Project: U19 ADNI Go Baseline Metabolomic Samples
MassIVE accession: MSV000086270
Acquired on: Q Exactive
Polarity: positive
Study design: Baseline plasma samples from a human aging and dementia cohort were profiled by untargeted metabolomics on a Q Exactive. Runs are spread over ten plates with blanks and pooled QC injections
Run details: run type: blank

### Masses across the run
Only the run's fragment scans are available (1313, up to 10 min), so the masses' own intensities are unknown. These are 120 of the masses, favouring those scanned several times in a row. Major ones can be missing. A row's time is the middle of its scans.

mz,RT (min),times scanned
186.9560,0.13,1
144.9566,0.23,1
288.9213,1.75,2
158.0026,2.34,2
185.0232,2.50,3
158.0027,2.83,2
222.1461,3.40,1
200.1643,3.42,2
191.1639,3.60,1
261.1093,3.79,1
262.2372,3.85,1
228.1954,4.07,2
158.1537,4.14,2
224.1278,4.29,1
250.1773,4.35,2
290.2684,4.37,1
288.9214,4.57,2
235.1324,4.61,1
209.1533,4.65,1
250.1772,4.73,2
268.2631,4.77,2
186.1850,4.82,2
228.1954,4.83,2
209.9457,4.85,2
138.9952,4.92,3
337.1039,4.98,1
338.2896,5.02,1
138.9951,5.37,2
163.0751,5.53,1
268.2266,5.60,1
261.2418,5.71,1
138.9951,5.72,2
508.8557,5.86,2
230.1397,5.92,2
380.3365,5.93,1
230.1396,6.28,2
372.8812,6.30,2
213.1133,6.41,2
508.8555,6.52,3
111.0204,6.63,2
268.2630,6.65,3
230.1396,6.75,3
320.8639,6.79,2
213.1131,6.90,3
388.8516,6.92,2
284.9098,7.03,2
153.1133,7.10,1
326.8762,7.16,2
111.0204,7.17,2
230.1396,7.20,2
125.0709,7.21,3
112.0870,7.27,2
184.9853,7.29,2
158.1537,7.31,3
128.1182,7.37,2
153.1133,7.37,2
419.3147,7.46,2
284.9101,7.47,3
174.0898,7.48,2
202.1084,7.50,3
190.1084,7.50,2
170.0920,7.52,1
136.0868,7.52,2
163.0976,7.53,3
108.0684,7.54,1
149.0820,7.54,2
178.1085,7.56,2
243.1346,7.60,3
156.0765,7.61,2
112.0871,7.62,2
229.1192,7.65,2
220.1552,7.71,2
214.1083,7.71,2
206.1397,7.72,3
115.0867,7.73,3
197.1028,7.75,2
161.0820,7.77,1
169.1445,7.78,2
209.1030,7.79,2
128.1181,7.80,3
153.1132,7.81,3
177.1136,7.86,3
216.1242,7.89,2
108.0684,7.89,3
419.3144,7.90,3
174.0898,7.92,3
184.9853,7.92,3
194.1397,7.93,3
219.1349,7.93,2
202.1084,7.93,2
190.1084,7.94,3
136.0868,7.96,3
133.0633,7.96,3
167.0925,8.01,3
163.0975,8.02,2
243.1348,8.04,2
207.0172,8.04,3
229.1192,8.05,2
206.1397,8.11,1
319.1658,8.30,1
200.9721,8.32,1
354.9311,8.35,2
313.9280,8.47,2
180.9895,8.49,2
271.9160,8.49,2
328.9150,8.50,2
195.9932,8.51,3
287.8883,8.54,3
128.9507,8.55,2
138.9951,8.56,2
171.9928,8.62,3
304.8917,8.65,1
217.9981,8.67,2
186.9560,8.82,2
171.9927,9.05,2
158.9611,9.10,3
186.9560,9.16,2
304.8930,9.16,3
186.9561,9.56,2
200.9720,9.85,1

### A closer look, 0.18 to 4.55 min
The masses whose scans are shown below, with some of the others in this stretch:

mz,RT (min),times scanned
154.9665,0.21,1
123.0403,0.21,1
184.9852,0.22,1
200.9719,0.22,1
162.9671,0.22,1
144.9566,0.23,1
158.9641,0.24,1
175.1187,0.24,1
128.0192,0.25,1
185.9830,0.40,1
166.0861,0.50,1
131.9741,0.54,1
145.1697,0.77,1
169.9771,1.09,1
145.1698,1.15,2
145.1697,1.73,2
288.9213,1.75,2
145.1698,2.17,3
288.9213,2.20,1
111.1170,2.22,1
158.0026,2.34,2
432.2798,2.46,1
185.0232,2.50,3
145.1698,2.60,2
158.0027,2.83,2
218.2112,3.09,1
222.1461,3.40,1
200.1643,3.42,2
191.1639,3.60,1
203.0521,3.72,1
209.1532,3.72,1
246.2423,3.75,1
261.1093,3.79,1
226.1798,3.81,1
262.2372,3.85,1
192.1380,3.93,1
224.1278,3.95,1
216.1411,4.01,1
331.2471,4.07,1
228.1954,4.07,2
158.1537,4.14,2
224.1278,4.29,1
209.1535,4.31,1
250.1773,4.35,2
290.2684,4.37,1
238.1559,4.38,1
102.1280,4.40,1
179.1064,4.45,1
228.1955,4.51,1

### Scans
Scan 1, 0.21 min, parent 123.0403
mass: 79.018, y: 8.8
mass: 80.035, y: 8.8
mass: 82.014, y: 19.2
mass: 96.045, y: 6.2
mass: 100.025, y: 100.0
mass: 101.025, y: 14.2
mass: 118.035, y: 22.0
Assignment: Probably not a sample metabolite as such: magnesium adduct ion, MgC4H7N2O+.

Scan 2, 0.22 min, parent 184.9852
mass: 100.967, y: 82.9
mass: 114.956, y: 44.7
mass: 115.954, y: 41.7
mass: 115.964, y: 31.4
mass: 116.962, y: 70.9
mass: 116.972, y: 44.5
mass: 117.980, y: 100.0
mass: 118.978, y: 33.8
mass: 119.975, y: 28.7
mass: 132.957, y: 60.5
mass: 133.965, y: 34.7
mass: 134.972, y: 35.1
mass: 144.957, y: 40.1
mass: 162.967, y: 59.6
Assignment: Likely inorganic or metal-containing ion.

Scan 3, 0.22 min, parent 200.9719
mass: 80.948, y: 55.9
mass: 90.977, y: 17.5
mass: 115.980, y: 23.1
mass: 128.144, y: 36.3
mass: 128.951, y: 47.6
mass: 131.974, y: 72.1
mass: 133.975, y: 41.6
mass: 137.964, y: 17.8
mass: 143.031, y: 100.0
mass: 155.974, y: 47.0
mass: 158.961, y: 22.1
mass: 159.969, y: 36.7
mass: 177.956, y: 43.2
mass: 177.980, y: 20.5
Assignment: Likely inorganic or metal-containing ion.

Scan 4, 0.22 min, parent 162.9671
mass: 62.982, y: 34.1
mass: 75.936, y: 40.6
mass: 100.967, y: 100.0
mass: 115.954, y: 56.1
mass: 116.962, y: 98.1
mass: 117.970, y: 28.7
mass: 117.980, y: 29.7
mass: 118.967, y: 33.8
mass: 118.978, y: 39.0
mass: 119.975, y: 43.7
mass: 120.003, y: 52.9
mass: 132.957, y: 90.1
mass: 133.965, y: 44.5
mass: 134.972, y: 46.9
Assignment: Likely inorganic or metal-containing ion.

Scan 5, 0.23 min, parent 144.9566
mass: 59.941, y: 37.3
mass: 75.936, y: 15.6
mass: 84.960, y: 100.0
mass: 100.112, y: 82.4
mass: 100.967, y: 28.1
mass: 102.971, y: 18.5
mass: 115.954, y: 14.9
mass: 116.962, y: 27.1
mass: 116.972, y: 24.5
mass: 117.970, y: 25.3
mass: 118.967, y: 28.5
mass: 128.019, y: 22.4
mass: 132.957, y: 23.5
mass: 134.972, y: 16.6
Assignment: Likely inorganic or metal-containing ion.

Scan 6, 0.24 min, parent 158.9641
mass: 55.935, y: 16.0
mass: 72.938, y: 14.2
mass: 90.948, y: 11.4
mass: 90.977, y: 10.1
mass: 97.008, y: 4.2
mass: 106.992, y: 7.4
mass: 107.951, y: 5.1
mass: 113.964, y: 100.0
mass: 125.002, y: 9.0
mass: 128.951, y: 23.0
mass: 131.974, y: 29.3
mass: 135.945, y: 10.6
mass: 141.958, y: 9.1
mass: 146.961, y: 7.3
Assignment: Likely salt cluster ion.

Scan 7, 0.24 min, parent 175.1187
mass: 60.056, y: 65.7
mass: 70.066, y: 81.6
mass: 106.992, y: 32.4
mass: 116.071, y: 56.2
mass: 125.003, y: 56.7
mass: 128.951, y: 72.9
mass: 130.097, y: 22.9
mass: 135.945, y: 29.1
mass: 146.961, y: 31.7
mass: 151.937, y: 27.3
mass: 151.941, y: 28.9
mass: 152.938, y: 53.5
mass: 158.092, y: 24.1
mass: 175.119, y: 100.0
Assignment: [M+H]+ of C6H14N4O2; best candidate, uncertain: Arginine, NC(N)=NCCCC(N)C(=O)O. Much of the strong signal is not assigned to this ion.

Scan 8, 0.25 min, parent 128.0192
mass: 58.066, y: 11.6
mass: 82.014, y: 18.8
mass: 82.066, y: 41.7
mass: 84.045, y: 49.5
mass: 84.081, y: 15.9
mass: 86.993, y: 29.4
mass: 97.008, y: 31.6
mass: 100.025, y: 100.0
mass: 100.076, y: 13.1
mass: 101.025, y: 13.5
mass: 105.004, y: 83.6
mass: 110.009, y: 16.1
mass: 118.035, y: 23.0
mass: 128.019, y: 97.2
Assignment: Probably not a sample metabolite as such: magnesium adduct ion, MgC3H6NO3+.

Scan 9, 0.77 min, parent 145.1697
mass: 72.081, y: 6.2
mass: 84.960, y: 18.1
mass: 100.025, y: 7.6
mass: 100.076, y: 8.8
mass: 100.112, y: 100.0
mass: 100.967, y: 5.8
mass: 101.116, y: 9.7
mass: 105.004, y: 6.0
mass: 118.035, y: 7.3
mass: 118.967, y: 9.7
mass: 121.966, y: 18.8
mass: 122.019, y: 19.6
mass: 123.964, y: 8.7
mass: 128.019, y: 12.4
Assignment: Ion C8H21N2+, likely [M+H]+ of C8H20N2; structure open. Class: Organonitrogen compounds.
Peaks:
  72.081 C4H10N+ (loss of C4H11N)
  100.112 C6H14N+ (loss of C2H7N)
Candidates for C8H20N2 [M+H]+, with the chance of each:
  N,N'-diethylbutane-1,4-diamine, CCNCCCCNCC 0.30
  not listed 0.70

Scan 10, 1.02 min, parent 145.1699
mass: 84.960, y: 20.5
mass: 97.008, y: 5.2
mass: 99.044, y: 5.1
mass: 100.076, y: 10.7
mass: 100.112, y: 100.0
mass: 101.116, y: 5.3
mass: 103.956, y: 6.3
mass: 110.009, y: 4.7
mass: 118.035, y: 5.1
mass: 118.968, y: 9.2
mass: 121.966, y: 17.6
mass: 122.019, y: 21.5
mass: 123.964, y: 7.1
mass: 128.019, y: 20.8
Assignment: Ion C8H21N2+, likely [M+H]+ of C8H20N2; structure open. Class: Organonitrogen compounds.
Peaks:
  100.112 C6H14N+ (loss of C2H7N)

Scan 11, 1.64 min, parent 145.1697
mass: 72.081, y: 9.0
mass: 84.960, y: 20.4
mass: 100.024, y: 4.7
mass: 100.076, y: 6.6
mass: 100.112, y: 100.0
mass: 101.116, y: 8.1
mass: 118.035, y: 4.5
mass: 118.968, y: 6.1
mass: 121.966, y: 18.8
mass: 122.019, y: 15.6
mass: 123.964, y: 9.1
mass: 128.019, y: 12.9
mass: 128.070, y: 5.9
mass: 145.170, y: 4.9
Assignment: Ion C8H21N2+, likely [M+H]+ of C8H20N2; structure open. Class: Organonitrogen compounds.
Peaks:
  72.081 C4H10N+ (loss of C4H11N)
  100.112 C6H14N+ (loss of C2H7N)
  145.170 C8H21N2+ precursor

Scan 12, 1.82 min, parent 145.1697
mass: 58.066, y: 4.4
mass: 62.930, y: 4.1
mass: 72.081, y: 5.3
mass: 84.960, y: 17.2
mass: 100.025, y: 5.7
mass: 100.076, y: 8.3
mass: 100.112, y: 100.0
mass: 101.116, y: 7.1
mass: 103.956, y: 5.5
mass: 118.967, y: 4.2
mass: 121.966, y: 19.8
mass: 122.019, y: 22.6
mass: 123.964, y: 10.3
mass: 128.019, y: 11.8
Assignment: Ion C8H21N2+, likely [M+H]+ of C8H20N2; structure open. Class: Organonitrogen compounds.
Peaks:
  58.066 C3H8N+ (loss of C5H13N)
  72.081 C4H10N+ (loss of C4H11N)
  100.112 C6H14N+ (loss of C2H7N)
Candidates for C8H20N2 [M+H]+, with the chance of each:
  N,N'-diethylbutane-1,4-diamine, CCNCCCCNCC 0.27
  not listed 0.73

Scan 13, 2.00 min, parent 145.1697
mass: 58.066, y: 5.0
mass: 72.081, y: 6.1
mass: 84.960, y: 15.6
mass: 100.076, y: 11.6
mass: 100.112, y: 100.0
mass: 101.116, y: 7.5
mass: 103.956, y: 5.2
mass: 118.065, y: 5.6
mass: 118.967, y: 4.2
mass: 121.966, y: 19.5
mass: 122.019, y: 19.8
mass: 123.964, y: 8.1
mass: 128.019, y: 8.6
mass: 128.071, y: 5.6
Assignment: Ion C8H21N2+, likely [M+H]+ of C8H20N2; structure open. Class: Organonitrogen compounds.
Peaks:
  58.066 C3H8N+ (loss of C5H13N)
  72.081 C4H10N+ (loss of C4H11N)
  100.112 C6H14N+ (loss of C2H7N)

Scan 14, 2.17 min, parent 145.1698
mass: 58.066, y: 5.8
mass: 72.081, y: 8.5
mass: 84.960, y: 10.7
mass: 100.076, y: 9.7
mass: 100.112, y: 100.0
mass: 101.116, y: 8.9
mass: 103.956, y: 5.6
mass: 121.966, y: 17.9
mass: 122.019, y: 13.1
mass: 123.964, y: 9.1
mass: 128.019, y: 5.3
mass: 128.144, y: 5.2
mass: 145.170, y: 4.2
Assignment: Ion C8H21N2+, likely [M+H]+ of C8H20N2; structure open. Class: Organonitrogen compounds.
Peaks:
  58.066 C3H8N+ (loss of C5H13N)
  72.081 C4H10N+ (loss of C4H11N)
  100.112 C6H14N+ (loss of C2H7N)
  128.144 C8H18N+ (loss of NH3)
  145.170 C8H21N2+ precursor
Candidates for C8H20N2 [M+H]+, with the chance of each:
  N,N'-diethylbutane-1,4-diamine, CCNCCCCNCC 0.28
  not listed 0.72

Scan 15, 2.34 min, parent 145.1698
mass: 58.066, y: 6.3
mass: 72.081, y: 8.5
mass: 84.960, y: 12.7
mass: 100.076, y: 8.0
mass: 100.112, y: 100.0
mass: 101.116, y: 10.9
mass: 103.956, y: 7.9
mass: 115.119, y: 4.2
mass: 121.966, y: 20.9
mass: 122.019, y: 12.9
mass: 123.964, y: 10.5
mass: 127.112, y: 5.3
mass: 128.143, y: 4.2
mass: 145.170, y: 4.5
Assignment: Ion C8H21N2+, likely [M+H]+ of C8H20N2; structure open.
Peaks:
  58.066 C3H8N+ (loss of C5H13N)
  72.081 C4H10N+ (loss of C4H11N)
  100.112 C6H14N+ (loss of C2H7N)
  128.143 C8H18N+ (loss of NH3)
  145.170 C8H21N2+ precursor
Candidates for C8H20N2 [M+H]+, with the chance of each:
  N,N'-diethylbutane-1,4-diamine, CCNCCCCNCC 0.28
  not listed 0.72

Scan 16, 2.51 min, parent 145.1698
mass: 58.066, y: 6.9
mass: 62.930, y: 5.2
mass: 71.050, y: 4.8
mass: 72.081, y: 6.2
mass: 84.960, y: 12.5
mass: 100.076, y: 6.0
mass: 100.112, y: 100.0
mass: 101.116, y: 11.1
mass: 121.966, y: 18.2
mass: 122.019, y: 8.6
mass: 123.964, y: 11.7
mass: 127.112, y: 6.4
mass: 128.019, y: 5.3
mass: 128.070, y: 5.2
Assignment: Ion C8H21N2+, likely [M+H]+ of C8H20N2; structure open.
Peaks:
  58.066 C3H8N+ (loss of C5H13N)
  72.081 C4H10N+ (loss of C4H11N)
  100.112 C6H14N+ (loss of C2H7N)
Candidates for C8H20N2 [M+H]+, with the chance of each:
  N,N'-diethylbutane-1,4-diamine, CCNCCCCNCC 0.28
  not listed 0.72

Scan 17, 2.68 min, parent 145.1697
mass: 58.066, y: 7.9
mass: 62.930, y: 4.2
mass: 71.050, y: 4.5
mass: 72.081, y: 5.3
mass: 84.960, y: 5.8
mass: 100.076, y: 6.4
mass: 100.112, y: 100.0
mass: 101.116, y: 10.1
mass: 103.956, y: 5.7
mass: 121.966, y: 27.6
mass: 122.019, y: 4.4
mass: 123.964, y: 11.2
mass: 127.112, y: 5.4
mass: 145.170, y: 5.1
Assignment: Ion C8H21N2+, likely [M+H]+ of C8H20N2; structure open. Class: Organonitrogen compounds.
Peaks:
  58.066 C3H8N+ (loss of C5H13N)
  72.081 C4H10N+ (loss of C4H11N)
  100.112 C6H14N+ (loss of C2H7N)
  145.170 C8H21N2+ precursor
Candidates for C8H20N2 [M+H]+, with the chance of each:
  N,N'-diethylbutane-1,4-diamine, CCNCCCCNCC 0.28
  not listed 0.72

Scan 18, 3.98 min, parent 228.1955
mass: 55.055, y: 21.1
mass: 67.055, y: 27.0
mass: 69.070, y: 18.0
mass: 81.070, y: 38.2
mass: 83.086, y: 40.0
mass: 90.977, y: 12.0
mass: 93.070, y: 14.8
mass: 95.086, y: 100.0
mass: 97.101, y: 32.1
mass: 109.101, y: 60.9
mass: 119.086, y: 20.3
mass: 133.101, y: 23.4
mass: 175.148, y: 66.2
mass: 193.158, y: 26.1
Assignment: Ion formula C13H26NO2+; adduct and structure open. Class: Fatty Acyls.
Peaks:
  55.055 C4H7+ (loss of C9H19NO2)
  67.055 C5H7+ (loss of C8H19NO2)
  69.070 C5H9+ (loss of C8H17NO2)
  81.070 C6H9+ (loss of C7H17NO2)
  83.086 C6H11+ (loss of C7H15NO2)
  93.070 C7H9+
  95.086 C7H11+ (loss of C6H15NO2)
  97.101 C7H13+ (loss of C6H13NO2)
  109.101 C8H13+ (loss of C5H13NO2)
  119.086 C9H11+
  133.101 C10H13+
  175.148 C13H19+ (loss of 2 H2O + NH3)
  193.158 C13H21O+ (loss of H2O + NH3)

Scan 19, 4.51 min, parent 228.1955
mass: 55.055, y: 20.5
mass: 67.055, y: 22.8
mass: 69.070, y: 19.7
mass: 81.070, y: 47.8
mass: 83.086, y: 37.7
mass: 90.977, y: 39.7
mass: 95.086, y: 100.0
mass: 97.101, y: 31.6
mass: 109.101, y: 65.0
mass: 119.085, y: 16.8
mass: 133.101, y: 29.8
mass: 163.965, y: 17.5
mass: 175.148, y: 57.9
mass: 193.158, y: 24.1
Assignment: Ion formula C13H26NO2+; adduct and structure open. Class: Fatty Acyls.
Peaks:
  55.055 C4H7+ (loss of C9H19NO2)
  67.055 C5H7+ (loss of C8H19NO2)
  69.070 C5H9+ (loss of C8H17NO2)
  81.070 C6H9+ (loss of C7H17NO2)
  83.086 C6H11+ (loss of C7H15NO2)
  95.086 C7H11+ (loss of C6H15NO2)
  97.101 C7H13+ (loss of C6H13NO2)
  109.101 C8H13+ (loss of C5H13NO2)
  119.085 C9H11+
  133.101 C10H13+
  175.148 C13H19+ (loss of 2 H2O + NH3)
  193.158 C13H21O+ (loss of H2O + NH3)

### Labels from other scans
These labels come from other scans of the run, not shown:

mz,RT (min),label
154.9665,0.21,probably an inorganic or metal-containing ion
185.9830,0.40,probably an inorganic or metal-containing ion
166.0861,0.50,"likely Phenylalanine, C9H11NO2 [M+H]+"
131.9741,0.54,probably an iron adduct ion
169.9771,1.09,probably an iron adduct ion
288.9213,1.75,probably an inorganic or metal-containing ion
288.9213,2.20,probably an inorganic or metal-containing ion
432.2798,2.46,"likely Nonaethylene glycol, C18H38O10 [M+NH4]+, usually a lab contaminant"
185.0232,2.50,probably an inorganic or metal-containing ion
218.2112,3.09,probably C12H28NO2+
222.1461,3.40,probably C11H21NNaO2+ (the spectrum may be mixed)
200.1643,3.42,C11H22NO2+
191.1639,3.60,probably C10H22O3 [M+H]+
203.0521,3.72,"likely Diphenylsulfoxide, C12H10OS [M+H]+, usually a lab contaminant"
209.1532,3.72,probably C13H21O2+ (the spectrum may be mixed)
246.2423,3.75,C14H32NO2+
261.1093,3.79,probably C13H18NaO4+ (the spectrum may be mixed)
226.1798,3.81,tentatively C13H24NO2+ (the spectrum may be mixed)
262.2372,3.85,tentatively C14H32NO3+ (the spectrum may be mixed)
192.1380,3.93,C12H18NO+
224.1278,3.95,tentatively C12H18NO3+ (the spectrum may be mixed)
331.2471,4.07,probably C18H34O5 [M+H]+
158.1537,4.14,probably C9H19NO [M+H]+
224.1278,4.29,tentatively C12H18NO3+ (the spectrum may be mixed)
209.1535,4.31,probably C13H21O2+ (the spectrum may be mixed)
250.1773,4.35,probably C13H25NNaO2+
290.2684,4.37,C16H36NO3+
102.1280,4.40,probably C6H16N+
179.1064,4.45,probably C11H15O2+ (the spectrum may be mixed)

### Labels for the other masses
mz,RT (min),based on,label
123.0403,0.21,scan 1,probably a magnesium adduct ion
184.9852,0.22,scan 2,probably an inorganic or metal-containing ion
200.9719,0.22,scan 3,probably an inorganic or metal-containing ion
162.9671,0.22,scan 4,probably an inorganic or metal-containing ion
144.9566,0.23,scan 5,probably an inorganic or metal-containing ion
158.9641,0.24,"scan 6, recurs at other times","probably a salt cluster ion (perhaps background, or a peak's tail)"
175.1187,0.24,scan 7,"tentatively Arginine, C6H14N4O2 [M+H]+ (the spectrum may be mixed)"
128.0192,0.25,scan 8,probably a magnesium adduct ion
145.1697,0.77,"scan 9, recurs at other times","probably C8H20N2 [M+H]+ (perhaps background, or a peak's tail)"
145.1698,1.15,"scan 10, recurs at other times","probably C8H20N2 [M+H]+ (perhaps background, or a peak's tail)"
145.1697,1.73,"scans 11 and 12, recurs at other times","probably C8H20N2 [M+H]+ (perhaps background, or a peak's tail)"
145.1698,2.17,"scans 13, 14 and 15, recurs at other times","probably C8H20N2 [M+H]+ (perhaps background, or a peak's tail)"
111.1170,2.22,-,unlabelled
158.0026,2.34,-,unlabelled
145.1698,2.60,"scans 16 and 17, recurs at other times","probably C8H20N2 [M+H]+ (perhaps background, or a peak's tail)"
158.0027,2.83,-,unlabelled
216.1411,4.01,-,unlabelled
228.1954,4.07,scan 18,C13H26NO2+
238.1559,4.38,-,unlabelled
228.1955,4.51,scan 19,C13H26NO2+